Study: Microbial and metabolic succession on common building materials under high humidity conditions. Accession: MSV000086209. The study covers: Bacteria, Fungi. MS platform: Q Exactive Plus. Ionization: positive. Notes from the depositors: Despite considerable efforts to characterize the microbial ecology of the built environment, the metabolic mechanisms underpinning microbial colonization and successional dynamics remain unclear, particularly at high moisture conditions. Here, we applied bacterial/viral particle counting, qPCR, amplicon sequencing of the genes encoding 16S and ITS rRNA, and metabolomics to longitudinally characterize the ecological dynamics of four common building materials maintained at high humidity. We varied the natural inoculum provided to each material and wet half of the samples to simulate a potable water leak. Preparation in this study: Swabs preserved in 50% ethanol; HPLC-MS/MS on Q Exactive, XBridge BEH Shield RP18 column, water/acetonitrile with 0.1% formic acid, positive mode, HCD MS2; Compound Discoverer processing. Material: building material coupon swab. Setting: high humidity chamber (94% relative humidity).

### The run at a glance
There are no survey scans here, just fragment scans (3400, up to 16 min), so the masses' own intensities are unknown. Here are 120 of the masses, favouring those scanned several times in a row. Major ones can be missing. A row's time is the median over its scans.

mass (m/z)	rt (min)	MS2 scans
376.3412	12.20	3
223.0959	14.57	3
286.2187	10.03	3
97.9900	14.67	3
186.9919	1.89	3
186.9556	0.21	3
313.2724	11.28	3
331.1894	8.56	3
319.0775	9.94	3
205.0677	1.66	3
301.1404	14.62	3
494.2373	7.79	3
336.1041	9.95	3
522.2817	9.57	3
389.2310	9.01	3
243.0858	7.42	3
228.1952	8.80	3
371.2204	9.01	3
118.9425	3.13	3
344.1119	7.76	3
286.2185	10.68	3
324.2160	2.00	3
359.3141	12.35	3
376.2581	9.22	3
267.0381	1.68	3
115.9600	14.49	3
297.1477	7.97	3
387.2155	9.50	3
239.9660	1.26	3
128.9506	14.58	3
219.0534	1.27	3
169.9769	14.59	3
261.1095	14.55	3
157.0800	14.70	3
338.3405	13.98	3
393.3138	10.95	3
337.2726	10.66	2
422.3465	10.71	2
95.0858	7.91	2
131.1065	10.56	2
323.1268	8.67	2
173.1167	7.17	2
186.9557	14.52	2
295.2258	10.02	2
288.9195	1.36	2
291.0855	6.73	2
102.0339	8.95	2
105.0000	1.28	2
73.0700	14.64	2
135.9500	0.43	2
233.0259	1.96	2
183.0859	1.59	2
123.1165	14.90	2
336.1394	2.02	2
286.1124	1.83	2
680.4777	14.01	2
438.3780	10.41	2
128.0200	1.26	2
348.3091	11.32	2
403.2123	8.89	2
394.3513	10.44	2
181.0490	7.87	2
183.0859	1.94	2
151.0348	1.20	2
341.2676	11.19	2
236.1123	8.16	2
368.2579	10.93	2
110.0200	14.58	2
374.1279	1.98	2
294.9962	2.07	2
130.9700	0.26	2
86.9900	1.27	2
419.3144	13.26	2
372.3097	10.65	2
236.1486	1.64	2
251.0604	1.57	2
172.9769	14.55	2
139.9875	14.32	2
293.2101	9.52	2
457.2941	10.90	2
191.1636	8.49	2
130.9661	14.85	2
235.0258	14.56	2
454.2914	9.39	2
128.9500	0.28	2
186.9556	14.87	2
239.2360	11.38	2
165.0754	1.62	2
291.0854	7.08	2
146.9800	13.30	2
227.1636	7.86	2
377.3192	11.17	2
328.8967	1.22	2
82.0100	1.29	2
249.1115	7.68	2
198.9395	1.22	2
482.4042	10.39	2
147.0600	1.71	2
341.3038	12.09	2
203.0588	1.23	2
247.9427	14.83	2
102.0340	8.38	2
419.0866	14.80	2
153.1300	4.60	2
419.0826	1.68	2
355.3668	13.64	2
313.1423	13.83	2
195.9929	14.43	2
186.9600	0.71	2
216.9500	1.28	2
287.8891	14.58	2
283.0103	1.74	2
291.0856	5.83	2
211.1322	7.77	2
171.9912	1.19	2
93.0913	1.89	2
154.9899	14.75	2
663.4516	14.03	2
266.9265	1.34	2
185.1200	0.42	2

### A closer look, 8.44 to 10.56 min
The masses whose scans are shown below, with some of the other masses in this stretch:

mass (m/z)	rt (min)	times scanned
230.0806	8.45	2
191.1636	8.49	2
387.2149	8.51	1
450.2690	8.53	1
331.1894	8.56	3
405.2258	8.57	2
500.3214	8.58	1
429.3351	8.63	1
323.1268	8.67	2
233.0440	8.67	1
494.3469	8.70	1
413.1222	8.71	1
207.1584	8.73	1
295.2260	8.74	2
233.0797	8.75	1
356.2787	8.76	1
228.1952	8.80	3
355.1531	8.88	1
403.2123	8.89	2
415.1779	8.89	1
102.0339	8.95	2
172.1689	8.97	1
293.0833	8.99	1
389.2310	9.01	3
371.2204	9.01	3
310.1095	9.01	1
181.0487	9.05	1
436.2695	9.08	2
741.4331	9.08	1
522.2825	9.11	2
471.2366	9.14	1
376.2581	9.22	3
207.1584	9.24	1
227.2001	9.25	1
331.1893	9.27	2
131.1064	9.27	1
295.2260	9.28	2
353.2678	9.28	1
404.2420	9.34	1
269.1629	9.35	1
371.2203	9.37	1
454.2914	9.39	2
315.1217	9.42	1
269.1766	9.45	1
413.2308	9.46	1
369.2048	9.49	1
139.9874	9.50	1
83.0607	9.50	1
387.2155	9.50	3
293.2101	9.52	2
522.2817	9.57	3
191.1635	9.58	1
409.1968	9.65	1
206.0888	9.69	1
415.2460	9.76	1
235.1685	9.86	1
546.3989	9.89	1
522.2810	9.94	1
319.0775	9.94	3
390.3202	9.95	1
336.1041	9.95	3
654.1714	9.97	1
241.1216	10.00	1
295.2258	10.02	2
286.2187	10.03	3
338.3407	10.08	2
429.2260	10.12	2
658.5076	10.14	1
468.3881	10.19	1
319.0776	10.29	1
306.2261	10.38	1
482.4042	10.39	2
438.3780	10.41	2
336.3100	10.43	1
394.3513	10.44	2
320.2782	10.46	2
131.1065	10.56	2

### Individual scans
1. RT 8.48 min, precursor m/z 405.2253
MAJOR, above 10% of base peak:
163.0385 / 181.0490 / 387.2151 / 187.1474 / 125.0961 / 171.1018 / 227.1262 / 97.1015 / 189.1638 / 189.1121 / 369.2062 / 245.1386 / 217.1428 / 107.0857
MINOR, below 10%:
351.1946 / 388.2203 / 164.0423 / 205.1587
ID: Level 3: C23H32O6 | [M+H]+ | CC1CCC2C(C)(C)C(O)C(O)CC2(C)C12Cc1c(O)cc(CO)c(C=O)c1O2 or isomer. Belongs to Organoheterocyclic compounds > Benzofurans.
Peak assignments: 107.0857 C8H11+; 163.0385 C9H7O3+; 181.0490 C9H9O4+; 187.1474 C14H19+; 189.1638 C14H21+; 205.1587 C14H21O+; 351.1946 C23H27O3+ (3 H2O lost); 369.2062 C23H29O4+ (2 H2O lost); 387.2151 C23H31O5+ (H2O lost)

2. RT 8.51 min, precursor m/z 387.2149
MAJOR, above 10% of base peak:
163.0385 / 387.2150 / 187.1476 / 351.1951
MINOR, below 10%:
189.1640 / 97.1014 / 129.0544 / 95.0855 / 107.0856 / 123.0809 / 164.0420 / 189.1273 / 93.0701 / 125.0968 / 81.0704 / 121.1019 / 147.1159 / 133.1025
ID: Comes out with scan 1, and together they fit one molecule, C23H32O6, as [M+H]+ there and [M+H-H2O]+ here. That would make the ion C23H31O5+.
Peak assignments: 97.1014 C7H13+; 163.0385 C9H7O3+; 187.1476 C14H19+; 189.1640 C14H21+; 351.1951 C23H27O3+ (2 H2O lost); 387.2150 C23H31O5+ precursor

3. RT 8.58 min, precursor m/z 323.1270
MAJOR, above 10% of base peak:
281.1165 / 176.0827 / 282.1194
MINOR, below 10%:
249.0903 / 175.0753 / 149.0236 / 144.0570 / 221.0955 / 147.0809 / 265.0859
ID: Ion formula C20H19O4+; adduct and structure open. (p = 1.00).
Ranked candidates for C20H20O5 [M+H-H2O]+: 0.05 COc1cc2cc(c1OC)Oc1ccc(cc1)CCC(=O)OCC=C2 (in silico); 0.04 COc1cc2cc(c1O)Oc1ccc(cc1)CCC(O)=CC(=O)CC2; 0.03 COc1c(O)cc2cc1Oc1ccc(cc1)CCC(=O)CC(O)C=C2 (in silico); 0.88 not listed
Peak assignments: 149.0236 C8H5O3+; 175.0753 C11H11O2+; 176.0827 C11H12O2+•; 249.0903 C17H13O2+ (C3H6O2 lost); 281.1165 C18H17O3+ (C2H2O lost)

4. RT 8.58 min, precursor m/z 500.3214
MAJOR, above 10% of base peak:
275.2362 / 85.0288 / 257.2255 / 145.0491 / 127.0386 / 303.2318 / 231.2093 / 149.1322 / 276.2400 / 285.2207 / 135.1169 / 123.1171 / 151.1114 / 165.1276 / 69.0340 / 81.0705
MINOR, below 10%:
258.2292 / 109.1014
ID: Likely formula C26H42O8 ([M+NH4]+, ion C26H46NO8+). (p = 0.99). Likely class: Prenol lipids.
Peak assignments: 69.0340 C4H5O+; 81.0705 C6H9+; 85.0288 C4H5O2+; 109.1014 C8H13+; 123.1171 C9H15+; 127.0386 C6H7O3+; 135.1169 C10H15+; 145.0491 C6H9O4+; 149.1322 C11H17+; 151.1114 C10H15O+; 165.1276 C11H17O+; 231.2093 C17H27+; 257.2255 C19H29+; 275.2362 C19H31O+; 303.2318 C20H31O2+

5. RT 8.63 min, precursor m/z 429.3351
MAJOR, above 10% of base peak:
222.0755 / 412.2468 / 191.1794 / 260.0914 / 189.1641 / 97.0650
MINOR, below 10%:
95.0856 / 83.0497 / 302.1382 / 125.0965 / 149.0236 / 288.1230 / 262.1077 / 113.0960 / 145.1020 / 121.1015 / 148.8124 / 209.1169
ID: Best ion formula, uncertain: C28H45O3+. Much of the strong signal is not assigned to this ion.

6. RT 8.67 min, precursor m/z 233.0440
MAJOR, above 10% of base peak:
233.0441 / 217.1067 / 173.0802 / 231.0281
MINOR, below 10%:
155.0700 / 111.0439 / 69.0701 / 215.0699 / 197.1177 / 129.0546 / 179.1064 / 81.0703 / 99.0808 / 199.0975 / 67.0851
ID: Likely formula C12H8O5 ([M+H]+, ion C12H9O5+).

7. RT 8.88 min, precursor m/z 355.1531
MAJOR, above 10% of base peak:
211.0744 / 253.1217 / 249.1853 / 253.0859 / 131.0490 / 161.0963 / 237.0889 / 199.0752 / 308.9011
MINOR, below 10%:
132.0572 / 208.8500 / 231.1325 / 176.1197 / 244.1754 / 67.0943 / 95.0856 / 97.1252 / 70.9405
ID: Likely formula C21H22O5 ([M+H]+, ion C21H23O5+). (p = 0.84).
Peak assignments: 95.0856 C7H11+; 131.0490 C9H7O+; 161.0963 C11H13O+; 199.0752 C13H11O2+; 211.0744 C14H11O2+; 253.0859 C16H13O3+; 253.1217 C17H17O2+

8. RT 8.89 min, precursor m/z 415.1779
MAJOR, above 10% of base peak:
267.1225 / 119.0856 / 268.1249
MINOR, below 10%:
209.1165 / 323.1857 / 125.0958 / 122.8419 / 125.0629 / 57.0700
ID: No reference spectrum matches. No confident formula. Small ions: 119.0856 C9H11+, 57.0700 C4H9+.

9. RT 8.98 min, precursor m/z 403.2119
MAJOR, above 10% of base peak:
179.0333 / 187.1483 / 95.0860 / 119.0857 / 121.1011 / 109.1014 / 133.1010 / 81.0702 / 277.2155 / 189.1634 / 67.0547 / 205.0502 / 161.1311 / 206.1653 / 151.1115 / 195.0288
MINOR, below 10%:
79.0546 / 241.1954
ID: Likely formula C23H30O6 ([M+H]+, ion C23H31O6+). A better scan would help confirm this. (p = 0.85).
Peak assignments: 67.0547 C5H7+; 79.0546 C6H7+; 81.0702 C6H9+; 95.0860 C7H11+; 109.1014 C8H13+; 119.0857 C9H11+; 121.1011 C9H13+; 133.1010 C10H13+; 151.1115 C10H15O+; 179.0333 C9H7O4+; 187.1483 C14H19+; 189.1634 C14H21+; 195.0288 C9H7O5+; 205.0502 C11H9O4+; 206.1653 C14H22O+•; 241.1954 C18H25+

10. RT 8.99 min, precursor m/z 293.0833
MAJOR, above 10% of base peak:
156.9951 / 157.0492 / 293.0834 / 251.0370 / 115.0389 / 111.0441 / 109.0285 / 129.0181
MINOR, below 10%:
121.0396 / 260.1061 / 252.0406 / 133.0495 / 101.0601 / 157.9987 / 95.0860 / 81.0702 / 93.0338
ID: [M+H]+ of C15H16O4S, probably 4-((4-Isopropoxyphenyl)sulfonyl)phenol, CC(C)Oc1ccc(S(=O)(=O)c2ccc(O)cc2)cc1. (p = 0.87). Likely class: Benzene and substituted derivatives.
Ranked candidates for C15H16O4S [M+H]+: 0.87 4-((4-Isopropoxyphenyl)sulfonyl)phenol, CC(C)Oc1ccc(S(=O)(=O)c2ccc(O)cc2)cc1; 0.13 not listed
Peak assignments: 109.0285 C6H5O2+; 111.0441 C6H7O2+; 115.0389 C5H7O3+; 129.0181 C5H5O4+; 156.9951 C6H5O3S+ from *S(=O)(=O)c1ccc(O)cc1; 157.0492 C7H9O4+; 251.0370 C12H11O4S+ (C3H6 lost); 293.0834 C15H17O4S+ precursor

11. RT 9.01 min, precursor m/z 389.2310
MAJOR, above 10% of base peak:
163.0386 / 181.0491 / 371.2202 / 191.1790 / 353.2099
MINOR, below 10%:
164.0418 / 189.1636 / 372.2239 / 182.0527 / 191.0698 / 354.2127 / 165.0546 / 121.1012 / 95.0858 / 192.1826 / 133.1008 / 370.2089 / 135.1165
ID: [M+H]+ of C23H32O5; a weak lead is Mer-NF5003E, CC1CCC2C(C)(C)C(O)CCC2(C)C12Cc1c(O)cc(CO)c(C=O)c1O2 or something close to it. (p = 0.61).
Ranked candidates for C23H32O5 [M+H]+: 0.36 Mer-NF5003E, CC1CCC2C(C)(C)C(O)CCC2(C)C12Cc1c(O)cc(CO)c(C=O)c1O2; 0.19 Myrothecisin D, CC1CCC2C(=CCC(O)C2(C)C)C1(C)Cc1c(O)cc(CO)c(C=O)c1O; 0.13 CC1CCC2C(C)(C)C(O)CCC2(C)C12Cc1c(cc(CO)c(C=O)c1O)O2; 0.32 not listed
Peak assignments: 163.0386 C9H7O3+; 181.0491 C9H9O4+; 189.1636 C14H21+; 191.0698 C11H11O3+; 191.1790 C14H23+; 353.2099 C23H29O3+ (2 H2O lost); 371.2202 C23H31O4+ (H2O lost)

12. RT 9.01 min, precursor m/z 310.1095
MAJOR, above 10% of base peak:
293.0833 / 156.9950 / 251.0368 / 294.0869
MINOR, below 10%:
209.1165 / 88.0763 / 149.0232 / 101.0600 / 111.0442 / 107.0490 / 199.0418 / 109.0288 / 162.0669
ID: Comes out with scan 10, and the two masses fit one molecule, C15H16O4S, as [M+H]+ there and [M+NH4]+ here. Tentatively 4-((4-Isopropoxyphenyl)sulfonyl)phenol, CC(C)Oc1ccc(S(=O)(=O)c2ccc(O)cc2)cc1 (C15H16O4S, [M+NH4]+). (p = 0.60). Likely class: Benzene and substituted derivatives.
Ranked candidates for C15H16O4S [M+NH4]+: 0.60 4-((4-Isopropoxyphenyl)sulfonyl)phenol, CC(C)Oc1ccc(S(=O)(=O)c2ccc(O)cc2)cc1; 0.40 not listed
Peak assignments: 156.9950 C6H5O3S+; 209.1165 C12H17O3+; 251.0368 C12H11O4S+ (C3H9N lost); 293.0833 C15H17O4S+ (NH3 lost)

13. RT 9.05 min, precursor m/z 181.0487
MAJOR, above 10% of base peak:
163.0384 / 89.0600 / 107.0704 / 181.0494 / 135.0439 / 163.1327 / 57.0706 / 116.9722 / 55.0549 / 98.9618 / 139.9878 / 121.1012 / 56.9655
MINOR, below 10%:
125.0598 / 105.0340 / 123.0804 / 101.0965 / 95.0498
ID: Likely formula C9H8O4 ([M+H]+, ion C9H9O4+).

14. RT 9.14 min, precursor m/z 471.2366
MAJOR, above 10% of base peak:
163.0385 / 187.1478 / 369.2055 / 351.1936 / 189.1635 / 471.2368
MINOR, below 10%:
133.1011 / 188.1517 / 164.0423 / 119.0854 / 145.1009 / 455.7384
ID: Ion formula C27H35O7+; adduct and structure open. (p = 0.99). Likely class: Benzofurans.
Peak assignments: 133.1011 C10H13+; 163.0385 C9H7O3+; 187.1478 C14H19+; 189.1635 C14H21+; 351.1936 C23H27O3+; 369.2055 C23H29O4+; 471.2368 C27H35O7+ precursor

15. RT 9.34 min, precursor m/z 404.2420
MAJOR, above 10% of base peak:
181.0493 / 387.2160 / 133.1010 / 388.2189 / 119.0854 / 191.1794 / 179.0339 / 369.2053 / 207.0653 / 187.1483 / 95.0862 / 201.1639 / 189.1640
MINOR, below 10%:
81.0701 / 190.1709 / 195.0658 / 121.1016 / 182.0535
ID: Likely formula C23H30O5 ([M+NH4]+, ion C23H34NO5+). (p = 0.99).
Ranked candidates for C23H30O5 [M+NH4]+: 0.18 Stachybotrydial, CC1CCC2C(C)(C)C(O)CCC2(C)C12Cc1c(O)cc(C=O)c(C=O)c1O2; 0.09 Stachartin B, CC1CCC2C(C)(C)C(O)CCC2(C)C12Cc1c(O)cc3c(c1O2)C(=O)OC3; 0.08 Stachybotrane A, CC1CCC2C(C)(C)C(O)CCC2(C)C12Cc1c(O)cc3c(c1O2)COC3=O; 0.65 not listed
Peak assignments: 81.0701 C6H9+; 95.0862 C7H11+; 119.0854 C9H11+; 121.1016 C9H13+; 133.1010 C10H13+; 179.0339 C9H7O4+; 181.0493 C9H9O4+; 187.1483 C14H19+; 189.1640 C14H21+; 191.1794 C14H23+; 195.0658 C10H11O4+; 201.1639 C15H21+; 207.0653 C11H11O4+; 369.2053 C23H29O4+ (H2O + NH3 lost); 387.2160 C23H31O5+ (NH3 lost)

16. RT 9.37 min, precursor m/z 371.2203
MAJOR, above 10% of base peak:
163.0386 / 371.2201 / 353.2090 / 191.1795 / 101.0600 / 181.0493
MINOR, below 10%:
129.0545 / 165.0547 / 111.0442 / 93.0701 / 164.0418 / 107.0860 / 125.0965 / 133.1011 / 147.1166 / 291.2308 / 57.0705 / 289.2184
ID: Best ion formula, uncertain: C23H31O4+. (p = 0.72).
Peak assignments: 93.0701 C7H9+; 101.0600 C5H9O2+; 107.0860 C8H11+; 111.0442 C6H7O2+; 129.0545 C6H9O3+; 163.0386 C9H7O3+; 165.0547 C9H9O3+; 181.0493 C9H9O4+; 191.1795 C14H23+; 353.2090 C23H29O3+ (H2O lost); 371.2201 C23H31O4+ precursor

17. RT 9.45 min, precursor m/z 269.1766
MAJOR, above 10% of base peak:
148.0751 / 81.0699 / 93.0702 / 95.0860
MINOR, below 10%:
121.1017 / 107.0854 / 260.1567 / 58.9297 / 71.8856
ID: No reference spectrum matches. Formula candidates: C16H21N4+ 0.32. Small ions: 121.1017 C9H13+, 107.0854 C8H11+, 95.0860 C7H11+, 93.0702 C7H9+, 81.0699 C6H9+.

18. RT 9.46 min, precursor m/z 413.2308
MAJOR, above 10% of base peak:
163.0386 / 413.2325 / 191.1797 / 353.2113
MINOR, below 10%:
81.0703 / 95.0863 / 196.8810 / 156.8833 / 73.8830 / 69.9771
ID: Ion formula C25H33O5+; adduct and structure open. (p = 1.00).
Peak assignments: 81.0703 C6H9+; 163.0386 C9H7O3+; 191.1797 C14H23+; 353.2113 C23H29O3+ (C2H4O2 lost); 413.2325 C25H33O5+ precursor

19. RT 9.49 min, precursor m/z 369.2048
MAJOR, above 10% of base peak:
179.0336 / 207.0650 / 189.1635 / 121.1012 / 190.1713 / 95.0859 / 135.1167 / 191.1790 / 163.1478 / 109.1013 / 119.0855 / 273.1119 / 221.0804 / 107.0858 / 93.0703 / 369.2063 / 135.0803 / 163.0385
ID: Ion formula C23H29O4+; adduct and structure open. (p = 1.00).
Peak assignments: 93.0703 C7H9+; 95.0859 C7H11+; 107.0858 C8H11+; 109.1013 C8H13+; 119.0855 C9H11+; 121.1012 C9H13+; 135.0803 C9H11O+; 135.1167 C10H15+; 163.0385 C9H7O3+; 163.1478 C12H19+; 179.0336 C9H7O4+; 189.1635 C14H21+; 190.1713 C14H22+•; 191.1790 C14H23+; 207.0650 C11H11O4+; 221.0804 C12H13O4+; 273.1119 C16H17O4+ (C7H12 lost); 369.2063 C23H29O4+ precursor

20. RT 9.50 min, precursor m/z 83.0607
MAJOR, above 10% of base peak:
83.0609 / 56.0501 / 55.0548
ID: Likely formula C4H6N2 ([M+H]+, ion C4H7N2+). (p = 0.93).
Ranked candidates for C4H6N2 [M+H]+: 0.35 Fomepizole, Cc1cn[nH]c1; 0.05 4-methylimidazole, Cc1cnc[nH]1; 0.04 N-methylpyrazole, Cn1cccn1; 0.03 5-methyl-1H-pyrazole, Cc1ccn[nH]1; 0.03 1-Methylimidazole, Cn1ccnc1; 0.50 not listed
Peak assignments: 56.0501 C3H6N+ (HCN lost); 83.0609 C4H7N2+ precursor

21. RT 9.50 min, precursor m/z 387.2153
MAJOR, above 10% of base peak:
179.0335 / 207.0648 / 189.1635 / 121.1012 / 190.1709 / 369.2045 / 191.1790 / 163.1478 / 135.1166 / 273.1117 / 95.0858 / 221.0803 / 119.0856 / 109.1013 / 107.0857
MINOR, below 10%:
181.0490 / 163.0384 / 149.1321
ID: Likely formula C23H30O5 ([M+H]+, ion C23H31O5+). (p = 0.97).
Ranked candidates for C23H30O5 [M+H]+: 0.23 Stachybotrydial, CC1CCC2C(C)(C)C(O)CCC2(C)C12Cc1c(O)cc(C=O)c(C=O)c1O2; 0.13 Stachybotrane A, CC1CCC2C(C)(C)C(O)CCC2(C)C12Cc1c(O)cc3c(c1O2)COC3=O; 0.11 Stachartin B, CC1CCC2C(C)(C)C(O)CCC2(C)C12Cc1c(O)cc3c(c1O2)C(=O)OC3; 0.53 not listed
Peak assignments: 95.0858 C7H11+; 107.0857 C8H11+; 109.1013 C8H13+; 119.0856 C9H11+; 121.1012 C9H13+; 135.1166 C10H15+; 149.1321 C11H17+; 163.0384 C9H7O3+; 163.1478 C12H19+; 179.0335 C9H7O4+; 181.0490 C9H9O4+; 189.1635 C14H21+; 190.1709 C14H22+•; 191.1790 C14H23+; 207.0648 C11H11O4+; 221.0803 C12H13O4+; 273.1117 C16H17O4+; 369.2045 C23H29O4+ (H2O lost)

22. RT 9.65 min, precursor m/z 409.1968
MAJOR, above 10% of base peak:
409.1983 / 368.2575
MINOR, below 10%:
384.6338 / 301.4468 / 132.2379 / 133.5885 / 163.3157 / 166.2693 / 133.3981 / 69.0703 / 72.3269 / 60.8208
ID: Ion formula C23H30NaO5+; adduct and structure open. This ion alone may not settle the call.

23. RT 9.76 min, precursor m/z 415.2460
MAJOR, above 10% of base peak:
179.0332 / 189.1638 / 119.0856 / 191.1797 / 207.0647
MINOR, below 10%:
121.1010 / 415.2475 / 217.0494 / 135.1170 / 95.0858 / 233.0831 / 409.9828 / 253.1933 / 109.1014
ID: Best ion formula, uncertain: C25H35O5+. (p = 0.81).
Peak assignments: 119.0856 C9H11+; 121.1010 C9H13+; 135.1170 C10H15+; 179.0332 C9H7O4+; 189.1638 C14H21+; 191.1797 C14H23+; 207.0647 C11H11O4+; 217.0494 C12H9O4+; 415.2475 C25H35O5+ precursor

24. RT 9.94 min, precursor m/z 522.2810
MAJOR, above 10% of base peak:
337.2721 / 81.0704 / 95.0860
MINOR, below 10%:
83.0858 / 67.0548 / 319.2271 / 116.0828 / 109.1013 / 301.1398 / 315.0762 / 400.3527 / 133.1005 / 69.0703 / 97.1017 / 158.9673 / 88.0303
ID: Ion formula C24H45NO9P+; adduct and structure open. (p = 0.96). Likely class: Glycerophospholipids.
Peak assignments: 67.0548 C5H7+; 69.0703 C5H9+; 81.0704 C6H9+; 83.0858 C6H11+; 95.0860 C7H11+; 97.1017 C7H13+; 109.1013 C8H13+; 133.1005 C10H13+; 301.1398 C11H26O7P+; 319.2271 C20H31O3+; 337.2721 C21H37O3+

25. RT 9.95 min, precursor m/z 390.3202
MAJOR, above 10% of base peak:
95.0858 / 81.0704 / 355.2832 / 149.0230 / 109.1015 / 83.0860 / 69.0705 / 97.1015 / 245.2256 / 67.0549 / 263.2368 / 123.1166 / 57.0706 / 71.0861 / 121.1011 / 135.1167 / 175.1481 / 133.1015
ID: Likely formula C21H40O5 ([M+NH4]+, ion C21H44NO5+). (p = 0.95).
Peak assignments: 57.0706 C4H9+; 67.0549 C5H7+; 69.0705 C5H9+; 71.0861 C5H11+; 81.0704 C6H9+; 83.0860 C6H11+; 95.0858 C7H11+; 97.1015 C7H13+; 109.1015 C8H13+; 121.1011 C9H13+; 123.1166 C9H15+; 133.1015 C10H13+; 135.1167 C10H15+; 175.1481 C13H19+; 245.2256 C18H29+; 263.2368 C18H31O+; 355.2832 C21H39O4+ (H2O + NH3 lost)

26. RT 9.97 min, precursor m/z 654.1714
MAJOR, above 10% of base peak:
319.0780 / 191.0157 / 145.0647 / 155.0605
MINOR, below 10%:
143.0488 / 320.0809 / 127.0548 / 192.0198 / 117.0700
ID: Best ion formula, uncertain: C40H32NO4S2+. This ion alone may not settle the call. (p = 0.73).
Peak assignments: 127.0548 C10H7+; 143.0488 C10H7O+; 145.0647 C10H9O+; 191.0157 C10H7O2S+; 319.0780 C20H15O2S+

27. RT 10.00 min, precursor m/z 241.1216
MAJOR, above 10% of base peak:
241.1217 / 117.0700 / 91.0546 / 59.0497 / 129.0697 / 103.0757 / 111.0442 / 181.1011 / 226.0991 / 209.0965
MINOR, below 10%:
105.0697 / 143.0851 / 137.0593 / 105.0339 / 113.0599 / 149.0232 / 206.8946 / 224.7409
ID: Ion formula C16H17O2+; adduct and structure open. (p = 1.00).
Peak assignments: 59.0497 C3H7O+; 91.0546 C7H7+; 103.0757 C5H11O2+; 105.0339 C7H5O+; 105.0697 C8H9+; 111.0442 C6H7O2+; 113.0599 C6H9O2+; 117.0700 C9H9+; 129.0697 C10H9+; 137.0593 C8H9O2+; 143.0851 C11H11+ (C5H6O2 lost); 181.1011 C14H13+ (C2H4O2 lost); 209.0965 C15H13O+ (CH4O lost); 226.0991 C15H14O2+•; 241.1217 C16H17O2+ precursor

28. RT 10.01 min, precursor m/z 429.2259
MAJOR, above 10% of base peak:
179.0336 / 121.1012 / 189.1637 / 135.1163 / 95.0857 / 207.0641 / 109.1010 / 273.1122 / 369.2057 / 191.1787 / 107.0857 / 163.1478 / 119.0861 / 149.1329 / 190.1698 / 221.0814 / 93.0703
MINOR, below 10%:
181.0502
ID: Level 3: C25H32O6 | [M+H]+ | CC(=O)OC1CCC2(C)C(CCC(C)C23Cc2c(O)cc4c(c2O3)COC4=O)C1(C)C or isomer.
Peak assignments: 93.0703 C7H9+; 95.0857 C7H11+; 107.0857 C8H11+; 109.1010 C8H13+; 119.0861 C9H11+; 121.1012 C9H13+; 135.1163 C10H15+; 149.1329 C11H17+; 163.1478 C12H19+; 179.0336 C9H7O4+; 181.0502 C9H9O4+; 189.1637 C14H21+; 191.1787 C14H23+; 207.0641 C11H11O4+; 221.0814 C12H13O4+; 273.1122 C16H17O4+; 369.2057 C23H29O4+ (C2H4O2 lost)

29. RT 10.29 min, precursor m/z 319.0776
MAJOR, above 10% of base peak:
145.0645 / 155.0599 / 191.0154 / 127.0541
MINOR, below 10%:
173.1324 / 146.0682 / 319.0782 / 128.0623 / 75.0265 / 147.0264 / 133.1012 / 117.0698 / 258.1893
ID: Likely formula C20H14O2S ([M+H]+, ion C20H15O2S+). (p = 0.94). Likely class: Naphthalenes.
Ranked candidates for C20H14O2S [M+H]+: 0.18 2-naphthalen-2-ylsulfonylnaphthalene, O=S(=O)(c1ccc2ccccc2c1)c1ccc2ccccc2c1; 0.15 1-naphthalen-1-ylsulfonylnaphthalene, O=S(=O)(c1cccc2ccccc12)c1cccc2ccccc12; 0.10 2-naphthalen-1-ylsulfonylnaphthalene, O=S(=O)(c1ccc2ccccc2c1)c1cccc2ccccc12; 0.57 not listed
Peak assignments: 127.0541 C10H7+; 145.0645 C10H9O+; 191.0154 C10H7O2S+; 319.0782 C20H15O2S+ precursor

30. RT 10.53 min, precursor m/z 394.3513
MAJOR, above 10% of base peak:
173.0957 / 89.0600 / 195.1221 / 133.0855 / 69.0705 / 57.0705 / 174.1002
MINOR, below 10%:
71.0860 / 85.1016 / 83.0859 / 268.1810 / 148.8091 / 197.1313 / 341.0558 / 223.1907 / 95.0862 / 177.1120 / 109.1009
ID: Likely formula C21H44O5 ([M+NH4]+, ion C21H48NO5+). (p = 0.91). Likely class: Organooxygen compounds. A better scan would help confirm this.
Ranked candidates for C21H44O5 [M+NH4]+: 0.12 2-[2-[2-(2-tridecoxyethoxy)ethoxy]ethoxy]ethanol, CCCCCCCCCCCCCOCCOCCOCCOCCO; 0.06 2-[2-[2-(2-tridecan-7-yloxyethoxy)ethoxy]ethoxy]ethanol, CCCCCCC(CCCCCC)OCCOCCOCCOCCO; 0.04 CCCCCCCCCCCC(C)OCCOCCOCCOCCO (in silico); 0.78 not listed
Peak assignments: 57.0705 C4H9+; 69.0705 C5H9+; 71.0860 C5H11+; 83.0859 C6H11+; 85.1016 C6H13+; 95.0862 C7H11+; 109.1009 C8H13+; 195.1221 C8H19O5+

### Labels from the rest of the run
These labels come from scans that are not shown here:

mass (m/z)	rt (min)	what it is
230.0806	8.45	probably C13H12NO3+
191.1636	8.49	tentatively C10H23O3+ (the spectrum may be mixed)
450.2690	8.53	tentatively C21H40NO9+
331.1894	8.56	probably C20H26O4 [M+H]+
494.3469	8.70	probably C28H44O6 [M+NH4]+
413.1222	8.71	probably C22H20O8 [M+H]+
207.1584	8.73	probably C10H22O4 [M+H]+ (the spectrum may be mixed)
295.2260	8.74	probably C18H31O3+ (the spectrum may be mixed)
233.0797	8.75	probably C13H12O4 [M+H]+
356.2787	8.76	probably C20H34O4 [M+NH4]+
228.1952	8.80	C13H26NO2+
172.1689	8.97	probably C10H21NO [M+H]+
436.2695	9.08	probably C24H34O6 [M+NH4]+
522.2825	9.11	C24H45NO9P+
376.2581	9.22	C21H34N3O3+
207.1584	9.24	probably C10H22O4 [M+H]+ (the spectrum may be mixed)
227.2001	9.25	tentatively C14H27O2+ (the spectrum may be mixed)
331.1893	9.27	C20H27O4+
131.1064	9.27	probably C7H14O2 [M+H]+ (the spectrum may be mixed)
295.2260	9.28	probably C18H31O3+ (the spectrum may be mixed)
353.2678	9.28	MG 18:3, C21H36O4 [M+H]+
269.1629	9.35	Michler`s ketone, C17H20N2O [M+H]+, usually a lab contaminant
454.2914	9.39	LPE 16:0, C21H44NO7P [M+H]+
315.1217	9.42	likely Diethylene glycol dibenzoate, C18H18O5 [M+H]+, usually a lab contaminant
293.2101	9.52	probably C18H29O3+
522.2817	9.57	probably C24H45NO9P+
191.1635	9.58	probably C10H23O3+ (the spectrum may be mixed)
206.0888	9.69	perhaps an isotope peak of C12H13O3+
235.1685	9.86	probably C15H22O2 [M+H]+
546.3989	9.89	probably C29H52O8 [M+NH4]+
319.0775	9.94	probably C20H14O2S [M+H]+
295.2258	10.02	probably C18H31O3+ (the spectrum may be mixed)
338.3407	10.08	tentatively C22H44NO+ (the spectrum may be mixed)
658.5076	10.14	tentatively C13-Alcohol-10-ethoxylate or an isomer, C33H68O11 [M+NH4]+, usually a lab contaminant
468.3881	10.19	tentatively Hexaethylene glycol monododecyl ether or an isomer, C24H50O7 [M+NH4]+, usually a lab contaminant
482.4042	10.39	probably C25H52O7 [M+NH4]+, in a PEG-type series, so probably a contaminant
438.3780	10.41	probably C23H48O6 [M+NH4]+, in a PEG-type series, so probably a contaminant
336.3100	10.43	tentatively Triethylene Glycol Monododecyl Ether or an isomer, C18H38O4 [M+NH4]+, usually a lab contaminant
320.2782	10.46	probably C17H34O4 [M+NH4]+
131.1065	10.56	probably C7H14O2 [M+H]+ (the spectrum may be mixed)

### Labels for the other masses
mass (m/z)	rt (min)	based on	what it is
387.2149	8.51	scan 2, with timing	probably [M+H-H2O]+ of the molecule that gives 405.2258 (C23H32O6)
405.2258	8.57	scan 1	tentatively CC1CCC2C(C)(C)C(O)C(O)CC2(C)C12Cc1c(O)cc(CO)c(C=O)c1O2 or an isomer, C23H32O6 [M+H]+
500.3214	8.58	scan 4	probably C26H42O8 [M+NH4]+
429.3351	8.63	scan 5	tentatively C28H45O3+ (the spectrum may be mixed)
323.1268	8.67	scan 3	C20H19O4+
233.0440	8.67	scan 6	probably C12H8O5 [M+H]+
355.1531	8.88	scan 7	probably C21H22O5 [M+H]+
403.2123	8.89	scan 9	probably C23H30O6 [M+H]+
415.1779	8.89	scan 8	unassigned
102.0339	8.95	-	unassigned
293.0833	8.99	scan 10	likely 4-((4-Isopropoxyphenyl)sulfonyl)phenol, C15H16O4S [M+H]+, usually a lab contaminant
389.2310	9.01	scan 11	tentatively Mer-NF5003E or an isomer, C23H32O5 [M+H]+
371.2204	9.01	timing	probably [M+H-H2O]+ of the molecule that gives 389.2310 (tentatively Mer-NF5003E or an isomer)
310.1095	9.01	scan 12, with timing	probably [M+NH4]+ of the molecule that gives 293.0833 (likely 4-((4-Isopropoxyphenyl)sulfonyl)phenol), usually a lab contaminant
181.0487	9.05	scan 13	probably C9H8O4 [M+H]+
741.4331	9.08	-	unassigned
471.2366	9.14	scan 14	C27H35O7+
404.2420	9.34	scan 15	probably C23H30O5 [M+NH4]+
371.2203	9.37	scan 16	tentatively C23H31O4+
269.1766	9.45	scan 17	unassigned
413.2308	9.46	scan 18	C25H33O5+
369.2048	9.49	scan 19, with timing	probably [M+H-H2O]+ of the molecule that gives 387.2155 (C23H30O5)
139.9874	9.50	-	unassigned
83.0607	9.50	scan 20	probably C4H6N2 [M+H]+
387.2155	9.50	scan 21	probably C23H30O5 [M+H]+
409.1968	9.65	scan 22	probably C23H30NaO5+
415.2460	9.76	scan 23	tentatively C25H35O5+
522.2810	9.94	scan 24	C24H45NO9P+
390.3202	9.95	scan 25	probably C21H40O5 [M+NH4]+
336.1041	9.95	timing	probably [M+NH4]+ of the molecule that gives 319.0775 (C20H14O2S)
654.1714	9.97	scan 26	tentatively C40H32NO4S2+
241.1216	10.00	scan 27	C16H17O2+
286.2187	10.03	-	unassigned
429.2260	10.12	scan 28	tentatively CC(=O)OC1CCC2(C)C(CCC(C)C23Cc2c(O)cc4c(c2O3)COC4=O)C1(C)C or an isomer, C25H32O6 [M+H]+
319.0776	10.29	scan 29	probably C20H14O2S [M+H]+
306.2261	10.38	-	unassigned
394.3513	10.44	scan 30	probably C21H44O5 [M+NH4]+, in a PEG-type series, so probably a contaminant

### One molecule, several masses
- At 8.57 min, 2 masses probably come from one molecule, tentatively CC1CCC2C(C)(C)C(O)C(O)CC2(C)C12Cc1c(O)cc(CO)c(C=O)c1O2 or an isomer (C23H32O6): 405.2258 [M+H]+ and 387.2149 [M+H-H2O]+.
- At 8.99 min, 2 masses probably come from one molecule, likely 4-((4-Isopropoxyphenyl)sulfonyl)phenol (C15H16O4S), usually a lab contaminant: 293.0833 [M+H]+ and 310.1095 [M+NH4]+.
- At 9.01 min, 2 masses probably come from one molecule, tentatively Mer-NF5003E or an isomer (C23H32O5): 389.2310 [M+H]+ and 371.2204 [M+H-H2O]+.
- At 9.50 min, 2 masses probably come from one molecule, C23H30O5: 387.2155 [M+H]+ and 369.2048 [M+H-H2O]+.
- At 9.94 min, 2 masses probably come from one molecule, C20H14O2S: 319.0775 [M+H]+ and 336.1041 [M+NH4]+.